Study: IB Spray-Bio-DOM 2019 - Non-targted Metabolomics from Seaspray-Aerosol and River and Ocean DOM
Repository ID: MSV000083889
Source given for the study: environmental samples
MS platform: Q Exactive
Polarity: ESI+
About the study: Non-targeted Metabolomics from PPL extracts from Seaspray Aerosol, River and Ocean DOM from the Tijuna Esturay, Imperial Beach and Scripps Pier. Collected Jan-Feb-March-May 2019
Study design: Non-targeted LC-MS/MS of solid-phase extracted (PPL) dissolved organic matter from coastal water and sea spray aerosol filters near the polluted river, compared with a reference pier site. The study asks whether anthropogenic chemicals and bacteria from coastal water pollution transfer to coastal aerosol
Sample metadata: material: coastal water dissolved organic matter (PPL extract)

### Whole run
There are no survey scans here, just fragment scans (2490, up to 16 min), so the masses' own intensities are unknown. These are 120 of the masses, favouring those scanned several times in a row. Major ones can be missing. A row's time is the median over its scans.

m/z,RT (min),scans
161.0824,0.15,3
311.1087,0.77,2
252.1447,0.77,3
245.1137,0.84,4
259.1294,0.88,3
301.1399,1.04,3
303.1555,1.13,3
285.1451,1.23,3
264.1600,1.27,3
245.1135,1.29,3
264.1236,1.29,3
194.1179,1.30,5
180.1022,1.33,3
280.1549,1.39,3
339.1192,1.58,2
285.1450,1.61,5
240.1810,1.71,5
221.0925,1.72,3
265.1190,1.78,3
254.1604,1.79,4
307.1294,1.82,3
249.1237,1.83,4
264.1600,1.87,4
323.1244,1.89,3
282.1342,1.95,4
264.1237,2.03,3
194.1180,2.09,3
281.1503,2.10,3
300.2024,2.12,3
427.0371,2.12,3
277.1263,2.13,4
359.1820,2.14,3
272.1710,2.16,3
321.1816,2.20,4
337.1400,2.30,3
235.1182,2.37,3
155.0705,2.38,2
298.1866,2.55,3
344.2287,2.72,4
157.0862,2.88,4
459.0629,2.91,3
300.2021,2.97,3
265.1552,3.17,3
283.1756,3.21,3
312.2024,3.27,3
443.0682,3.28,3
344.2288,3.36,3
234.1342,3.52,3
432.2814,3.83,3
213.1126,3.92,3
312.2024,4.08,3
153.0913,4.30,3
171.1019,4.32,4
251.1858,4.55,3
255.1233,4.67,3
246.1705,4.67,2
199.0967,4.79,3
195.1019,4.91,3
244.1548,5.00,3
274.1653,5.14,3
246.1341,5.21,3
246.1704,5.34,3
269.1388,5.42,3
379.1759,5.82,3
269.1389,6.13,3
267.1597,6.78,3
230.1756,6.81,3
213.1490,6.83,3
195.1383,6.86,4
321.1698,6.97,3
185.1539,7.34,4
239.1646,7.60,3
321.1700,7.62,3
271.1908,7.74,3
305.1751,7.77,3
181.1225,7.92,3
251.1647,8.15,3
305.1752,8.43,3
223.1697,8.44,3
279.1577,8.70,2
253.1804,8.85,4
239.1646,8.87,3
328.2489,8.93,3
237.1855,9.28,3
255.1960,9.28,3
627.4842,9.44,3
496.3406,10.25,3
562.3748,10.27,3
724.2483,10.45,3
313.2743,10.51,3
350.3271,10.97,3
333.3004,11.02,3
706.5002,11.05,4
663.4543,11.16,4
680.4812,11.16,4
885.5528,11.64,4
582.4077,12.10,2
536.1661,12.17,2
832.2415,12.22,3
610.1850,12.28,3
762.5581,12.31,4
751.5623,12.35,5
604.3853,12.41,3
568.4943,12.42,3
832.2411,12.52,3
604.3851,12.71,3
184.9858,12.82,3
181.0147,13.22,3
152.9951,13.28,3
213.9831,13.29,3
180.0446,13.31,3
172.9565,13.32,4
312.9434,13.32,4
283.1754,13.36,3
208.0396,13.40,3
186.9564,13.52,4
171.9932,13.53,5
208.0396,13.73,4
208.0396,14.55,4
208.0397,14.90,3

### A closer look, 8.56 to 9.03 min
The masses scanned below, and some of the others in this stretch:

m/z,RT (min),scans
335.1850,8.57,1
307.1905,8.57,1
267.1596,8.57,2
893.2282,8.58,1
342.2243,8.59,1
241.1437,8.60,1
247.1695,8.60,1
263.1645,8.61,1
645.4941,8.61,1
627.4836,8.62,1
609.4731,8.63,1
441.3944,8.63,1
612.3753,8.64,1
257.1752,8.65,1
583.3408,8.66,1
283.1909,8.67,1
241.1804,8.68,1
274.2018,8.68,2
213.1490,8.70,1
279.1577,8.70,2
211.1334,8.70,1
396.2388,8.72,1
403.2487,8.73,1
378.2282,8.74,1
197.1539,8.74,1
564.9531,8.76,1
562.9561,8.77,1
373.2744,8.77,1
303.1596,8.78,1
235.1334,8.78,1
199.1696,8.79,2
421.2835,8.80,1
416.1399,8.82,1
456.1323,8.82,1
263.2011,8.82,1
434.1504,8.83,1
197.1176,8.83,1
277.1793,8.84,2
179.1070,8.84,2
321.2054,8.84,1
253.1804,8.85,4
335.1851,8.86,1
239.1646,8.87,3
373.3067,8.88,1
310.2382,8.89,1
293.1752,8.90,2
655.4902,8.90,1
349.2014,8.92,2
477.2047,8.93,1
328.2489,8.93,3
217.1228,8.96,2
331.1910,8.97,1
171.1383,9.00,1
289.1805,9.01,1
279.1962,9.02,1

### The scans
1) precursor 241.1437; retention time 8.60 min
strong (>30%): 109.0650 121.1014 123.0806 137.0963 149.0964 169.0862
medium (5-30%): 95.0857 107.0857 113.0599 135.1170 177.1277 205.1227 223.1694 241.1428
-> Ion formula C13H21O4+; adduct and structure open. (p = 0.99).
Peak formulas, by exact mass:
  241.1428 = C13H21O4+ (precursor)
  205.1227 = C13H17O2+ (2 H2O lost)
  177.1277 = C12H17O+ (CH2O2 + H2O lost)
  169.0862 = C9H13O3+ (C4H8O lost)
  149.0964 = C10H13O+ (C3H8O3 lost)
  137.0963 = C9H13O+ (C4H8O3 lost)
  135.1170 = C10H15+ (C3H6O4 lost)
  113.0599 = C6H9O2+ (C7H12O2 lost)
  109.0650 = C7H9O+ (C6H12O3 lost)
  107.0857 = C8H11+ (C5H10O4 lost)
  95.0857 = C7H11+ (C6H10O4 lost)

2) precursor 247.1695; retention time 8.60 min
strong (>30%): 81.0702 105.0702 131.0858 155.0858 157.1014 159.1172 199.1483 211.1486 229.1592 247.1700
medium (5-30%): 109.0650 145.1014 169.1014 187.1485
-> Ion formula C16H23O2+; adduct and structure open. (p = 0.99).
Peak formulas, by exact mass:
  247.1700 = C16H23O2+ (precursor)
  229.1592 = C16H21O+ (H2O lost)
  211.1486 = C16H19+ (2 H2O lost)
  199.1483 = C15H19+ (CH4O2 lost)
  187.1485 = C14H19+ (C2H4O2 lost)
  169.1014 = C13H13+
  159.1172 = C12H15+ (C4H8O2 lost)
  157.1014 = C12H13+ (C4H10O2 lost)
  145.1014 = C11H13+ (C5H10O2 lost)
  131.0858 = C10H11+ (C6H12O2 lost)
  109.0650 = C7H9O+ (C9H14O lost)
  105.0702 = C8H9+ (C8H14O2 lost)
  81.0702 = C6H9+ (C10H14O2 lost)

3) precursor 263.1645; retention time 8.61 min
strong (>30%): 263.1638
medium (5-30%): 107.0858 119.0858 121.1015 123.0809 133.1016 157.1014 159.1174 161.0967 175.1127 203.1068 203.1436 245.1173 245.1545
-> Level 3: related to the [M+H]+ ion of parthenolide, C=C1C(=O)OC2C1CCC(C)=CCCC1(C)OC21, with +CH2 (+14.0157 Da). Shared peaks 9, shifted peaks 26. Formula C16H22O3, [M+H]+. The scaffold is a hypothesis.
Peak formulas, by exact mass:
  263.1638 = C16H23O3+ (precursor)
  245.1545 = C16H21O2+ (H2O lost)
  203.1436 = C14H19O+ (C2H4O2 lost)
  203.1068 = C13H15O2+ (C3H8O lost)
  175.1127 = C12H15O+ (C4H8O2 lost)
  161.0967 = C11H13O+ (C5H10O2 lost)
  159.1174 = C12H15+ (C4H8O3 lost)
  157.1014 = C12H13+ (C4H10O3 lost)
  133.1016 = C10H13+ (C6H10O3 lost)
  119.0858 = C9H11+ (C7H12O3 lost)
  107.0858 = C8H11+ (C8H12O3 lost)

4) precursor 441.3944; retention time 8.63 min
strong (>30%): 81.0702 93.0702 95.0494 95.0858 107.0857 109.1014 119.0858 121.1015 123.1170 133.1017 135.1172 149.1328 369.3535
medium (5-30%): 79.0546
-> Ion C27H53O4+, likely [M+H]+ of C27H52O4; structure open. (p = 0.96).
Peak formulas, by exact mass:
  369.3535 = C27H45+
  149.1328 = C11H17+
  135.1172 = C10H15+
  133.1017 = C10H13+
  123.1170 = C9H15+
  119.0858 = C9H11+
  109.1014 = C8H13+
  107.0857 = C8H11+
  95.0858 = C7H11+
  95.0494 = C6H7O+
  93.0702 = C7H9+
  81.0702 = C6H9+
  79.0546 = C6H7+

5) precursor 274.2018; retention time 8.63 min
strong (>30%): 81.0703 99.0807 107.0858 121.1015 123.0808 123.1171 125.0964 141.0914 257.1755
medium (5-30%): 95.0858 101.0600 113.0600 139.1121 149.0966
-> Ion formula C14H28NO4+; adduct and structure open. (p = 0.99).
Peak formulas, by exact mass:
  257.1755 = C14H25O4+ (NH3 lost)
  149.0966 = C10H13O+
  141.0914 = C8H13O2+ (C6H15NO2 lost)
  139.1121 = C9H15O+ (C5H13NO3 lost)
  125.0964 = C8H13O+ (C6H15NO3 lost)
  123.1171 = C9H15+ (C5H13NO4 lost)
  113.0600 = C6H9O2+ (C8H19NO2 lost)
  107.0858 = C8H11+
  101.0600 = C5H9O2+ (C9H19NO2 lost)
  99.0807 = C6H11O+ (C8H17NO3 lost)
  95.0858 = C7H11+ (C7H17NO4 lost)
  81.0703 = C6H9+ (C8H19NO4 lost)

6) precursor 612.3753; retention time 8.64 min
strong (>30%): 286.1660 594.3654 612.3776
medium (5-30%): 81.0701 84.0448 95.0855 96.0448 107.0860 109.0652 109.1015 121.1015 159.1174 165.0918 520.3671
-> Ion formula C32H54NO10+; adduct and structure open. (p = 0.98).
Peak formulas, by exact mass:
  612.3776 = C32H54NO10+ (precursor)
  594.3654 = C32H52NO9+ (H2O lost)
  286.1660 = C14H24NO5+
  165.0918 = C10H13O2+
  159.1174 = C12H15+
  109.1015 = C8H13+
  109.0652 = C7H9O+
  107.0860 = C8H11+
  96.0448 = C5H6NO+
  95.0855 = C7H11+
  84.0448 = C4H6NO+
  81.0701 = C6H9+

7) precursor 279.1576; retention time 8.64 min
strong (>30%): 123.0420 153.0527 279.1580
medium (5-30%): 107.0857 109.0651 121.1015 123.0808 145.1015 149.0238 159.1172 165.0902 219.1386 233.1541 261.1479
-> Ion formula C14H24NaO4+; adduct and structure open. This ion alone may not settle the call. (p = 0.95).
Peak formulas, by exact mass:
  279.1580 = C14H24NaO4+ (precursor)
  219.1386 = C14H19O2+
  159.1172 = C12H15+
  153.0527 = C6H10NaO3+ (C8H14O lost)
  145.1015 = C11H13+
  123.0420 = C5H8NaO2+ (C9H16O2 lost)
  109.0651 = C7H9O+ (C7H15NaO3 lost)
  107.0857 = C8H11+ (C6H13NaO4 lost)

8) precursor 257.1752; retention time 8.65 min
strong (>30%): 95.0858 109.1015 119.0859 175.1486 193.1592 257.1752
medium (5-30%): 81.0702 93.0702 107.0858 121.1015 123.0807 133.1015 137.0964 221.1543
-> Ion formula C14H25O4+; adduct and structure open. (p = 1.00).
Peak formulas, by exact mass:
  257.1752 = C14H25O4+ (precursor)
  221.1543 = C14H21O2+ (2 H2O lost)
  193.1592 = C13H21O+ (CH2O2 + H2O lost)
  175.1486 = C13H19+
  137.0964 = C9H13O+ (C5H12O3 lost)
  133.1015 = C10H13+
  119.0859 = C9H11+
  109.1015 = C8H13+ (C6H12O4 lost)
  107.0858 = C8H11+ (C6H14O4 lost)
  95.0858 = C7H11+ (C7H14O4 lost)
  93.0702 = C7H9+ (C7H16O4 lost)
  81.0702 = C6H9+ (C8H16O4 lost)

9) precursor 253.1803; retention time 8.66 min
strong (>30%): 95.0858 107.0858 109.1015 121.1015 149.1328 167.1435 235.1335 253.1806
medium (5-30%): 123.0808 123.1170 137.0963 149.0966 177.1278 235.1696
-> Ion formula C15H25O3+; adduct and structure open. (p = 1.00).
Peak formulas, by exact mass:
  253.1806 = C15H25O3+ (precursor)
  235.1696 = C15H23O2+ (H2O lost)
  177.1278 = C12H17O+ (C3H8O2 lost)
  167.1435 = C11H19O+ (C4H6O2 lost)
  149.1328 = C11H17+ (C4H8O3 lost)
  149.0966 = C10H13O+ (C5H12O2 lost)
  137.0963 = C9H13O+ (C6H12O2 lost)
  123.1170 = C9H15+ (C6H10O3 lost)
  109.1015 = C8H13+ (C7H12O3 lost)
  107.0858 = C8H11+ (C7H14O3 lost)
  95.0858 = C7H11+ (C8H14O3 lost)

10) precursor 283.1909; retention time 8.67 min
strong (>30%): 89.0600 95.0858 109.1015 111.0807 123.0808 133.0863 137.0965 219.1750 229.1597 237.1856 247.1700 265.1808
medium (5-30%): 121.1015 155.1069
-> Ion C16H27O4+, likely [M+H]+ of C16H26O4; structure open. (p = 0.78).
Peak formulas, by exact mass:
  265.1808 = C16H25O3+ (H2O lost)
  247.1700 = C16H23O2+ (2 H2O lost)
  237.1856 = C15H25O2+ (CH2O2 lost)
  229.1597 = C16H21O+ (3 H2O lost)
  219.1750 = C15H23O+ (CH2O2 + H2O lost)
  155.1069 = C9H15O2+ (C7H12O2 lost)
  137.0965 = C9H13O+ (C7H14O3 lost)
  111.0807 = C7H11O+ (C9H16O3 lost)
  109.1015 = C8H13+ (C8H14O4 lost)
  95.0858 = C7H11+ (C9H16O4 lost)

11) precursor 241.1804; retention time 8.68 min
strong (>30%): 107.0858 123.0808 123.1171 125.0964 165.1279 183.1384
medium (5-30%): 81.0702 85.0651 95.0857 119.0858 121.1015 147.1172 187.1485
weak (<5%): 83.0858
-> Ion formula C14H25O3+; adduct and structure open. (p = 1.00).
Peak formulas, by exact mass:
  187.1485 = C14H19+ (3 H2O lost)
  183.1384 = C11H19O2+ (C3H6O lost)
  165.1279 = C11H17O+ (C3H8O2 lost)
  147.1172 = C11H15+
  125.0964 = C8H13O+ (C6H12O2 lost)
  123.1171 = C9H15+ (C5H10O3 lost)
  119.0858 = C9H11+
  107.0858 = C8H11+ (C6H14O3 lost)
  95.0857 = C7H11+ (C7H14O3 lost)
  85.0651 = C5H9O+ (C9H16O2 lost)
  83.0858 = C6H11+ (C8H14O3 lost)
  81.0702 = C6H9+ (C8H16O3 lost)

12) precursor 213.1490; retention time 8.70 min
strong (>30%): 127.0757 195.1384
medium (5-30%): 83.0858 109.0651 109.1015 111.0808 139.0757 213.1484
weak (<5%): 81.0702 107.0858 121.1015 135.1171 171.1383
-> Ion formula C12H21O3+; adduct and structure open. (p = 1.00).
Peak formulas, by exact mass:
  213.1484 = C12H21O3+ (precursor)
  195.1384 = C12H19O2+ (H2O lost)
  171.1383 = C10H19O2+ (C2H2O lost)
  139.0757 = C8H11O2+ (C4H10O lost)
  135.1171 = C10H15+ (C2H6O3 lost)
  127.0757 = C7H11O2+ (C5H10O lost)
  111.0808 = C7H11O+ (C5H10O2 lost)
  109.1015 = C8H13+ (C4H8O3 lost)
  109.0651 = C7H9O+ (C5H12O2 lost)
  107.0858 = C8H11+ (C4H10O3 lost)
  83.0858 = C6H11+ (C6H10O3 lost)
  81.0702 = C6H9+ (C6H12O3 lost)

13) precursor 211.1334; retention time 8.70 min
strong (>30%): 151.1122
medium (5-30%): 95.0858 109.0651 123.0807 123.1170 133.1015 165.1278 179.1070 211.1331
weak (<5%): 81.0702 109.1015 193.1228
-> Ion C12H19O3+, likely [M+H]+ of C12H18O3; structure open. (p = 0.91).
Peak formulas, by exact mass:
  211.1331 = C12H19O3+ (precursor)
  193.1228 = C12H17O2+ (H2O lost)
  179.1070 = C11H15O2+ (CH4O lost)
  165.1278 = C11H17O+ (CH2O2 lost)
  151.1122 = C10H15O+ (C2H4O2 lost)
  133.1015 = C10H13+ (C2H6O3 lost)
  123.1170 = C9H15+ (C3H4O3 lost)
  109.1015 = C8H13+ (C4H6O3 lost)
  109.0651 = C7H9O+ (C5H10O2 lost)
  95.0858 = C7H11+ (C5H8O3 lost)
  81.0702 = C6H9+ (C6H10O3 lost)
Chance of each structure for C12H18O3 [M+H]+:
  Jasmonic acid, CCC=CCC1C(=O)CCC1CC(=O)O (0.21)
  CCCc1oc(CCC(=O)O)c(C)c1C (in silico) (0.09)
  none of these (0.70)

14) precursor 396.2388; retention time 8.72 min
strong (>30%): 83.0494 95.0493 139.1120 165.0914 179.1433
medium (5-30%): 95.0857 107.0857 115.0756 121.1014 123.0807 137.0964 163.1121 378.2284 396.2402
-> Ion formula C21H34NO6+; adduct and structure open. (p = 1.00).
Peak formulas, by exact mass:
  396.2402 = C21H34NO6+ (precursor)
  378.2284 = C21H32NO5+ (H2O lost)
  179.1433 = C12H19O+
  165.0914 = C10H13O2+
  163.1121 = C11H15O+
  139.1120 = C9H15O+
  137.0964 = C9H13O+
  115.0756 = C6H11O2+
  107.0857 = C8H11+
  95.0857 = C7H11+
  95.0493 = C6H7O+
  83.0494 = C5H7O+

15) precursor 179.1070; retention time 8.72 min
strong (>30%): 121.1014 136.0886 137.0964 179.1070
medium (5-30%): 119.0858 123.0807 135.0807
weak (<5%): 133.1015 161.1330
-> Ion formula C11H15O2+; adduct and structure open. (p = 1.00).
Peak formulas, by exact mass:
  179.1070 = C11H15O2+ (precursor)
  137.0964 = C9H13O+ (C2H2O lost)
  136.0886 = C9H12O+•
  135.0807 = C9H11O+ (C2H4O lost)
  133.1015 = C10H13+ (CH2O2 lost)
  119.0858 = C9H11+ (C2H4O2 lost)

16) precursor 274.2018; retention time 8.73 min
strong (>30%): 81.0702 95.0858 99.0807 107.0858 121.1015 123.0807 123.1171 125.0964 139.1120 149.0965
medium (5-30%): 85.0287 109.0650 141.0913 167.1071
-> Ion formula C14H28NO4+; adduct and structure open. (p = 0.99).
Peak formulas, by exact mass:
  149.0965 = C10H13O+
  141.0913 = C8H13O2+ (C6H15NO2 lost)
  139.1120 = C9H15O+ (C5H13NO3 lost)
  125.0964 = C8H13O+ (C6H15NO3 lost)
  123.1171 = C9H15+ (C5H13NO4 lost)
  109.0650 = C7H9O+
  107.0858 = C8H11+
  99.0807 = C6H11O+ (C8H17NO3 lost)
  95.0858 = C7H11+ (C7H17NO4 lost)
  85.0287 = C4H5O2+ (C10H23NO2 lost)
  81.0702 = C6H9+ (C8H19NO4 lost)

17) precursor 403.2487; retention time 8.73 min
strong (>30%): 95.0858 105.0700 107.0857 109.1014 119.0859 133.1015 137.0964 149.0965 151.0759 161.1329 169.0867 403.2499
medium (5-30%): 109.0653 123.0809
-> Ion formula C24H35O5+; adduct and structure open. (p = 1.00).
Peak formulas, by exact mass:
  403.2499 = C24H35O5+ (precursor)
  169.0867 = C9H13O3+
  161.1329 = C12H17+
  151.0759 = C9H11O2+
  149.0965 = C10H13O+
  137.0964 = C9H13O+
  133.1015 = C10H13+
  119.0859 = C9H11+
  109.1014 = C8H13+
  109.0653 = C7H9O+
  107.0857 = C8H11+
  105.0700 = C8H9+
  95.0858 = C7H11+

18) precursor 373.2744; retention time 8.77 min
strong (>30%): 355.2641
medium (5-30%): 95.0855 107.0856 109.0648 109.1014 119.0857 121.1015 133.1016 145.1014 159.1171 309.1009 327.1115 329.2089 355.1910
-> Ion formula C24H37O3+; adduct and structure open. (p = 1.00).
Peak formulas, by exact mass:
  355.2641 = C24H35O2+ (H2O lost)
  159.1171 = C12H15+
  145.1014 = C11H13+
  133.1016 = C10H13+
  119.0857 = C9H11+
  109.1014 = C8H13+
  109.0648 = C7H9O+
  107.0856 = C8H11+
  95.0855 = C7H11+

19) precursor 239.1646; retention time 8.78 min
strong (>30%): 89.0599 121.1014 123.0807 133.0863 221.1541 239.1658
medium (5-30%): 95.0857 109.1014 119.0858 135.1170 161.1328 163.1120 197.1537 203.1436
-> Ion C14H23O3+, likely [M+H]+ of C14H22O3; structure open. (p = 0.97).
Peak formulas, by exact mass:
  239.1658 = C14H23O3+ (precursor)
  221.1541 = C14H21O2+ (H2O lost)
  203.1436 = C14H19O+ (2 H2O lost)
  197.1537 = C12H21O2+ (C2H2O lost)
  163.1120 = C11H15O+ (C3H8O2 lost)
  161.1328 = C12H17+ (C2H6O3 lost)
  135.1170 = C10H15+ (C4H8O3 lost)
  119.0858 = C9H11+ (C5H12O3 lost)
  109.1014 = C8H13+ (C6H10O3 lost)
  95.0857 = C7H11+ (C7H12O3 lost)

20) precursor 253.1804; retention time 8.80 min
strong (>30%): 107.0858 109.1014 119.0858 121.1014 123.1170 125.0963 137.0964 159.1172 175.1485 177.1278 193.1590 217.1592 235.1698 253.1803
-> Ion C15H25O3+, likely [M+H]+ of C15H24O3; structure open. (p = 0.83).
Peak formulas, by exact mass:
  253.1803 = C15H25O3+ (precursor)
  235.1698 = C15H23O2+ (H2O lost)
  217.1592 = C15H21O+ (2 H2O lost)
  193.1590 = C13H21O+ (C2H4O2 lost)
  177.1278 = C12H17O+ (C3H8O2 lost)
  175.1485 = C13H19+ (C2H6O3 lost)
  159.1172 = C12H15+
  137.0964 = C9H13O+ (C6H12O2 lost)
  125.0963 = C8H13O+ (C7H12O2 lost)
  123.1170 = C9H15+ (C6H10O3 lost)
  119.0858 = C9H11+ (C6H14O3 lost)
  109.1014 = C8H13+ (C7H12O3 lost)
  107.0858 = C8H11+ (C7H14O3 lost)

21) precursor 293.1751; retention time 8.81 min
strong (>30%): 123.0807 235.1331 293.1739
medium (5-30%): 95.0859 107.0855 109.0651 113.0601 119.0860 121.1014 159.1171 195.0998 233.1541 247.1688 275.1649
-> Ion formula C17H25O4+; adduct and structure open. (p = 1.00).
Peak formulas, by exact mass:
  293.1739 = C17H25O4+ (precursor)
  275.1649 = C17H23O3+ (H2O lost)
  235.1331 = C14H19O3+ (C3H6O lost)
  233.1541 = C15H21O2+ (C2H4O2 lost)
  159.1171 = C12H15+ (C5H10O4 lost)
  119.0860 = C9H11+ (C8H14O4 lost)
  113.0601 = C6H9O2+ (C11H16O2 lost)
  109.0651 = C7H9O+ (C10H16O3 lost)
  107.0855 = C8H11+ (C9H14O4 lost)
  95.0859 = C7H11+ (C10H14O4 lost)

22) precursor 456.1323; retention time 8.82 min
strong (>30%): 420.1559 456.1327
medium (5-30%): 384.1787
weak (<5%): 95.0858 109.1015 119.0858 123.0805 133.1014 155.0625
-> Ion C20H29Cl2NNaO5+, likely [M+Na]+ of C20H29Cl2NO5; structure open. (p = 0.91).
Peak formulas, by exact mass:
  456.1327 = C20H29Cl2NNaO5+ (precursor)
  420.1559 = C20H28ClNNaO5+ (HCl lost)
  155.0625 = C9H12Cl+
  133.1014 = C10H13+
  119.0858 = C9H11+
  109.1015 = C8H13+
  95.0858 = C7H11+

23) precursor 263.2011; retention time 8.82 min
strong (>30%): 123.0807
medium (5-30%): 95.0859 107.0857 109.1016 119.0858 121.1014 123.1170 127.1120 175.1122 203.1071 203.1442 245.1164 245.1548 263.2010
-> Ion formula C17H27O2+; adduct and structure open. (p = 0.99).
Peak formulas, by exact mass:
  263.2010 = C17H27O2+ (precursor)
  203.1442 = C14H19O+ (C3H8O lost)
  175.1122 = C12H15O+ (C5H12O lost)
  127.1120 = C8H15O+ (C9H12O lost)
  123.1170 = C9H15+ (C8H12O2 lost)
  119.0858 = C9H11+ (C8H16O2 lost)
  109.1016 = C8H13+ (C9H14O2 lost)
  107.0857 = C8H11+ (C9H16O2 lost)
  95.0859 = C7H11+ (C10H16O2 lost)

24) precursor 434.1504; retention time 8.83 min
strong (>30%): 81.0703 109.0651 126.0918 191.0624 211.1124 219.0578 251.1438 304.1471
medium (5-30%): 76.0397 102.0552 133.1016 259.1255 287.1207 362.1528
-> Comes out with scan 22, and together they fit one molecule, C20H29Cl2NO5, as [M+Na]+ there and [M+H]+ here. The ion is then C20H30Cl2NO5+.
Peak formulas, by exact mass:
  362.1528 = C20H25ClNO3+
  304.1471 = C18H23ClNO+
  287.1207 = C18H20ClO+
  259.1255 = C17H20Cl+
  251.1438 = C18H19O+
  219.0578 = C13H12ClO+
  211.1124 = C15H15O+
  191.0624 = C12H12Cl+
  133.1016 = C10H13+
  126.0918 = C7H12NO+
  109.0651 = C7H9O+
  102.0552 = C4H8NO2+
  81.0703 = C6H9+
  76.0397 = C2H6NO2+

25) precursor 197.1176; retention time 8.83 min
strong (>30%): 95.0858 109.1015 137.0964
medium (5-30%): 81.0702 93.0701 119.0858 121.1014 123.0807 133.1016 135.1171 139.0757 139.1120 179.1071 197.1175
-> Ion formula C11H17O3+; adduct and structure open. (p = 1.00).
Peak formulas, by exact mass:
  197.1175 = C11H17O3+ (precursor)
  179.1071 = C11H15O2+ (H2O lost)
  139.1120 = C9H15O+ (C2H2O2 lost)
  139.0757 = C8H11O2+ (C3H6O lost)
  137.0964 = C9H13O+ (C2H4O2 lost)
  135.1171 = C10H15+ (CH2O3 lost)
  133.1016 = C10H13+ (CH2O2 + H2O lost)
  119.0858 = C9H11+ (C2H6O3 lost)
  109.1015 = C8H13+ (C3H4O3 lost)
  95.0858 = C7H11+ (C4H6O3 lost)
  93.0701 = C7H9+ (C4H8O3 lost)
  81.0702 = C6H9+ (C5H8O3 lost)

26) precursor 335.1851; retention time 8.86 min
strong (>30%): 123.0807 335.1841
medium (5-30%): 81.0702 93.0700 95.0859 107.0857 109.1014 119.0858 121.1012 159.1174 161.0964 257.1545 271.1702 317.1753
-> Ion formula C19H27O5+; adduct and structure open. (p = 1.00).
Peak formulas, by exact mass:
  335.1841 = C19H27O5+ (precursor)
  317.1753 = C19H25O4+ (H2O lost)
  271.1702 = C18H23O2+ (CH2O2 + H2O lost)
  257.1545 = C17H21O2+ (C2H6O3 lost)
  161.0964 = C11H13O+ (C8H14O4 lost)
  159.1174 = C12H15+ (C7H12O5 lost)
  119.0858 = C9H11+
  109.1014 = C8H13+
  107.0857 = C8H11+
  95.0859 = C7H11+
  93.0700 = C7H9+
  81.0702 = C6H9+

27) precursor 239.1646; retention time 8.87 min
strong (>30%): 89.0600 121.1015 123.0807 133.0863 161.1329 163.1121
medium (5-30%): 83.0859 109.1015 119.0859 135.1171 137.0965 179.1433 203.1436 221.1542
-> Ion C14H23O3+, likely [M+H]+ of C14H22O3; structure open. (p = 0.97).
Peak formulas, by exact mass:
  221.1542 = C14H21O2+ (H2O lost)
  203.1436 = C14H19O+ (2 H2O lost)
  179.1433 = C12H19O+ (C2H4O2 lost)
  163.1121 = C11H15O+ (C3H8O2 lost)
  161.1329 = C12H17+ (C2H6O3 lost)
  137.0965 = C9H13O+ (C5H10O2 lost)
  135.1171 = C10H15+ (C4H8O3 lost)
  119.0859 = C9H11+ (C5H12O3 lost)
  109.1015 = C8H13+ (C6H10O3 lost)
  83.0859 = C6H11+ (C8H12O3 lost)

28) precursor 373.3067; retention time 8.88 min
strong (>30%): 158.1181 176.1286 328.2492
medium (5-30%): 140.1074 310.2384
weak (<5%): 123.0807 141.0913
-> Ion formula probably C20H41N2O4+. (p = 0.71).
Peak formulas, by exact mass:
  328.2492 = C18H34NO4+ (C2H7N lost)
  310.2384 = C18H32NO3+
  176.1286 = C8H18NO3+ (C12H23NO lost)
  158.1181 = C8H16NO2+
  141.0913 = C8H13O2+
  140.1074 = C8H14NO+

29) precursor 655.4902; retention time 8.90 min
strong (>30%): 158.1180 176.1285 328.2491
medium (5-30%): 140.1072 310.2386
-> Ion formula C36H67N2O8+; adduct and structure open. (p = 0.99).
Peak formulas, by exact mass:
  328.2491 = C18H34NO4+
  310.2386 = C18H32NO3+
  176.1285 = C8H18NO3+
  158.1180 = C8H16NO2+
  140.1072 = C8H14NO+

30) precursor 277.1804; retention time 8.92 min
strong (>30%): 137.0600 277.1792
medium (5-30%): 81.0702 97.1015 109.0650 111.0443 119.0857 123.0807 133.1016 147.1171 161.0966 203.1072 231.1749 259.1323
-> Ion formula C17H25O3+; adduct and structure open. (p = 1.00).
Peak formulas, by exact mass:
  277.1792 = C17H25O3+ (precursor)
  231.1749 = C16H23O+ (CH2O2 lost)
  203.1072 = C13H15O2+ (C4H10O lost)
  161.0966 = C11H13O+ (C6H12O2 lost)
  147.1171 = C11H15+ (C6H10O3 lost)
  137.0600 = C8H9O2+ (C9H16O lost)
  133.1016 = C10H13+ (C7H12O3 lost)
  119.0857 = C9H11+ (C8H14O3 lost)
  111.0443 = C6H7O2+ (C11H18O lost)
  109.0650 = C7H9O+ (C10H16O2 lost)
  97.1015 = C7H13+ (C10H12O3 lost)
  81.0702 = C6H9+ (C11H16O3 lost)

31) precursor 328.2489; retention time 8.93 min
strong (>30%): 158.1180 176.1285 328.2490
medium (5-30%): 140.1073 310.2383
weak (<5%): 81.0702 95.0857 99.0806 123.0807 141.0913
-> [M+H]+ of C18H33NO4; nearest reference CC(C)CC1NC(=O)CCCCCCCC(C)OC(=O)CC1O, or a close isomer.
Peak formulas, by exact mass:
  328.2490 = C18H34NO4+ (precursor)
  310.2383 = C18H32NO3+ (H2O lost)
  176.1285 = C8H18NO3+ (C10H16O lost)
  158.1180 = C8H16NO2+ (C10H18O2 lost)
  140.1073 = C8H14NO+ (C10H20O3 lost)

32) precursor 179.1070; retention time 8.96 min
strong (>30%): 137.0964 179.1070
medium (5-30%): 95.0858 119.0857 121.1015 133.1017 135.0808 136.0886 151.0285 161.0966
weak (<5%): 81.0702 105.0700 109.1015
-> Ion formula C11H15O2+; adduct and structure open. (p = 1.00).
Peak formulas, by exact mass:
  179.1070 = C11H15O2+ (precursor)
  161.0966 = C11H13O+ (H2O lost)
  137.0964 = C9H13O+ (C2H2O lost)
  136.0886 = C9H12O+•
  135.0808 = C9H11O+ (C2H4O lost)
  133.1017 = C10H13+ (CH2O2 lost)
  119.0857 = C9H11+ (C2H4O2 lost)
  109.1015 = C8H13+ (C3H2O2 lost)
  105.0700 = C8H9+ (C3H6O2 lost)
  95.0858 = C7H11+ (C4H4O2 lost)
  81.0702 = C6H9+ (C5H6O2 lost)

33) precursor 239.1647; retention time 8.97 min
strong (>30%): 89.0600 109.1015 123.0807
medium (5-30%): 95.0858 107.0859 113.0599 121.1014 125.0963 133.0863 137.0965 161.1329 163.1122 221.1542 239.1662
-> Ion formula C14H23O3+; adduct and structure open. (p = 1.00).
Peak formulas, by exact mass:
  239.1662 = C14H23O3+ (precursor)
  221.1542 = C14H21O2+ (H2O lost)
  163.1122 = C11H15O+ (C3H8O2 lost)
  161.1329 = C12H17+ (C2H6O3 lost)
  137.0965 = C9H13O+ (C5H10O2 lost)
  125.0963 = C8H13O+ (C6H10O2 lost)
  113.0599 = C6H9O2+ (C8H14O lost)
  109.1015 = C8H13+ (C6H10O3 lost)
  107.0859 = C8H11+ (C6H12O3 lost)
  95.0858 = C7H11+ (C7H12O3 lost)

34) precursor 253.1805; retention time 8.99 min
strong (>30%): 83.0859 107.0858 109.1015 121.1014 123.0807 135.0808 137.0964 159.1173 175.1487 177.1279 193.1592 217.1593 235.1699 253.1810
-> Ion formula C15H25O3+; adduct and structure open. (p = 1.00).
Peak formulas, by exact mass:
  253.1810 = C15H25O3+ (precursor)
  235.1699 = C15H23O2+ (H2O lost)
  217.1593 = C15H21O+ (2 H2O lost)
  193.1592 = C13H21O+ (C2H4O2 lost)
  177.1279 = C12H17O+ (C3H8O2 lost)
  175.1487 = C13H19+ (C2H6O3 lost)
  159.1173 = C12H15+
  137.0964 = C9H13O+ (C6H12O2 lost)
  135.0808 = C9H11O+ (C6H14O2 lost)
  109.1015 = C8H13+ (C7H12O3 lost)
  107.0858 = C8H11+ (C7H14O3 lost)
  83.0859 = C6H11+ (C9H14O3 lost)

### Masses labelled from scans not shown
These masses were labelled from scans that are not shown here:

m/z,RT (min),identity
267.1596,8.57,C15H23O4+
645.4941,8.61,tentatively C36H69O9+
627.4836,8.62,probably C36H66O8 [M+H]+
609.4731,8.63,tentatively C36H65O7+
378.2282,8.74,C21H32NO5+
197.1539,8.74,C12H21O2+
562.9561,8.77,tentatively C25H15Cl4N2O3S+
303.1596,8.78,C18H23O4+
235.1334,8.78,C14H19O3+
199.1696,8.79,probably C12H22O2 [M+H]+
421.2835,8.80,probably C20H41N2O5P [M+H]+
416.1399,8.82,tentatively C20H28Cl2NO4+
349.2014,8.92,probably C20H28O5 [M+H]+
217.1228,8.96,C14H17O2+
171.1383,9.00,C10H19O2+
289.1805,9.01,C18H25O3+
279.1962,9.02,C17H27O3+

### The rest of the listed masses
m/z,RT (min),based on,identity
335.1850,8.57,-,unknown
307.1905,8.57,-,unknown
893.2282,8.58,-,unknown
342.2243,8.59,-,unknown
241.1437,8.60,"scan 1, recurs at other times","C13H21O4+ (perhaps background, or a peak's tail)"
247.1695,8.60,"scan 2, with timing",probably [M+H-2H2O]+ of the molecule that gives 283.1909 (C16H26O4)
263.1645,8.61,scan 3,probably C16H22O3 [M+H]+
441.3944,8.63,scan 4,probably C27H52O4 [M+H]+
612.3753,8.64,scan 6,C32H54NO10+
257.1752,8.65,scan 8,C14H25O4+
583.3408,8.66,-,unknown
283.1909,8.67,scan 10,probably C16H26O4 [M+H]+
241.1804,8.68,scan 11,C14H25O3+
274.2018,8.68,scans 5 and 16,C14H28NO4+
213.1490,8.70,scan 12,C12H21O3+
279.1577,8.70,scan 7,probably C14H24NaO4+
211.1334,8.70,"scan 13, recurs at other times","probably C12H18O3 [M+H]+ (perhaps background, or a peak's tail)"
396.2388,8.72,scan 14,C21H34NO6+
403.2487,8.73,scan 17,C24H35O5+
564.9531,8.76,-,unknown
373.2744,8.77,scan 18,C24H37O3+
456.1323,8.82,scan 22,probably C20H29Cl2NO5 [M+Na]+
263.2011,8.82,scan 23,C17H27O2+
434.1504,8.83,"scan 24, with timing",probably [M+H]+ of the molecule that gives 456.1323 (C20H29Cl2NO5)
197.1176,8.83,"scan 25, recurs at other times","C11H17O3+ (perhaps background, or a peak's tail)"
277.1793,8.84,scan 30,C17H25O3+
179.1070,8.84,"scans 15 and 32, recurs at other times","C11H15O2+ (perhaps background, or a peak's tail)"
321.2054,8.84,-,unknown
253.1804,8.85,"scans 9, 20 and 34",probably C15H24O3 [M+H]+
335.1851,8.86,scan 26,C19H27O5+
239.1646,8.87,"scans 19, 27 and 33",probably C14H22O3 [M+H]+
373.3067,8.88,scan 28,tentatively C20H41N2O4+
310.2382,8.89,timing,probably [M+H-H2O]+ of the molecule that gives 328.2489 (tentatively CC(C)CC1NC(=O)CCCCCCCC(C)OC(=O)CC1O or an isomer)
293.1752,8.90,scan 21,C17H25O4+
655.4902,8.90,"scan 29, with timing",probably [2M+H]+ of the molecule that gives 328.2489 (tentatively CC(C)CC1NC(=O)CCCCCCCC(C)OC(=O)CC1O or an isomer)
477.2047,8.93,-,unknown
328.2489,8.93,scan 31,"tentatively CC(C)CC1NC(=O)CCCCCCCC(C)OC(=O)CC1O or an isomer, C18H33NO4 [M+H]+"
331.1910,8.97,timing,probably [M+H-H2O]+ of the molecule that gives 349.2014 (C20H28O5)

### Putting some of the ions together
- At 8.67 min, 2 masses probably come from one molecule, C16H26O4: 283.1909 [M+H]+ and 247.1695 [M+H-2H2O]+.
- At 8.82 min, 2 masses probably come from one molecule, C20H29Cl2NO5: 456.1323 [M+Na]+ and 434.1504 [M+H]+.
- At 8.92 min, 2 masses probably come from one molecule, C20H28O5: 349.2014 [M+H]+ and 331.1910 [M+H-H2O]+.
- At 8.93 min, 3 masses probably come from one molecule, tentatively CC(C)CC1NC(=O)CCCCCCCC(C)OC(=O)CC1O or an isomer (C18H33NO4): 328.2489 [M+H]+, 310.2382 [M+H-H2O]+ and 655.4902 [2M+H]+.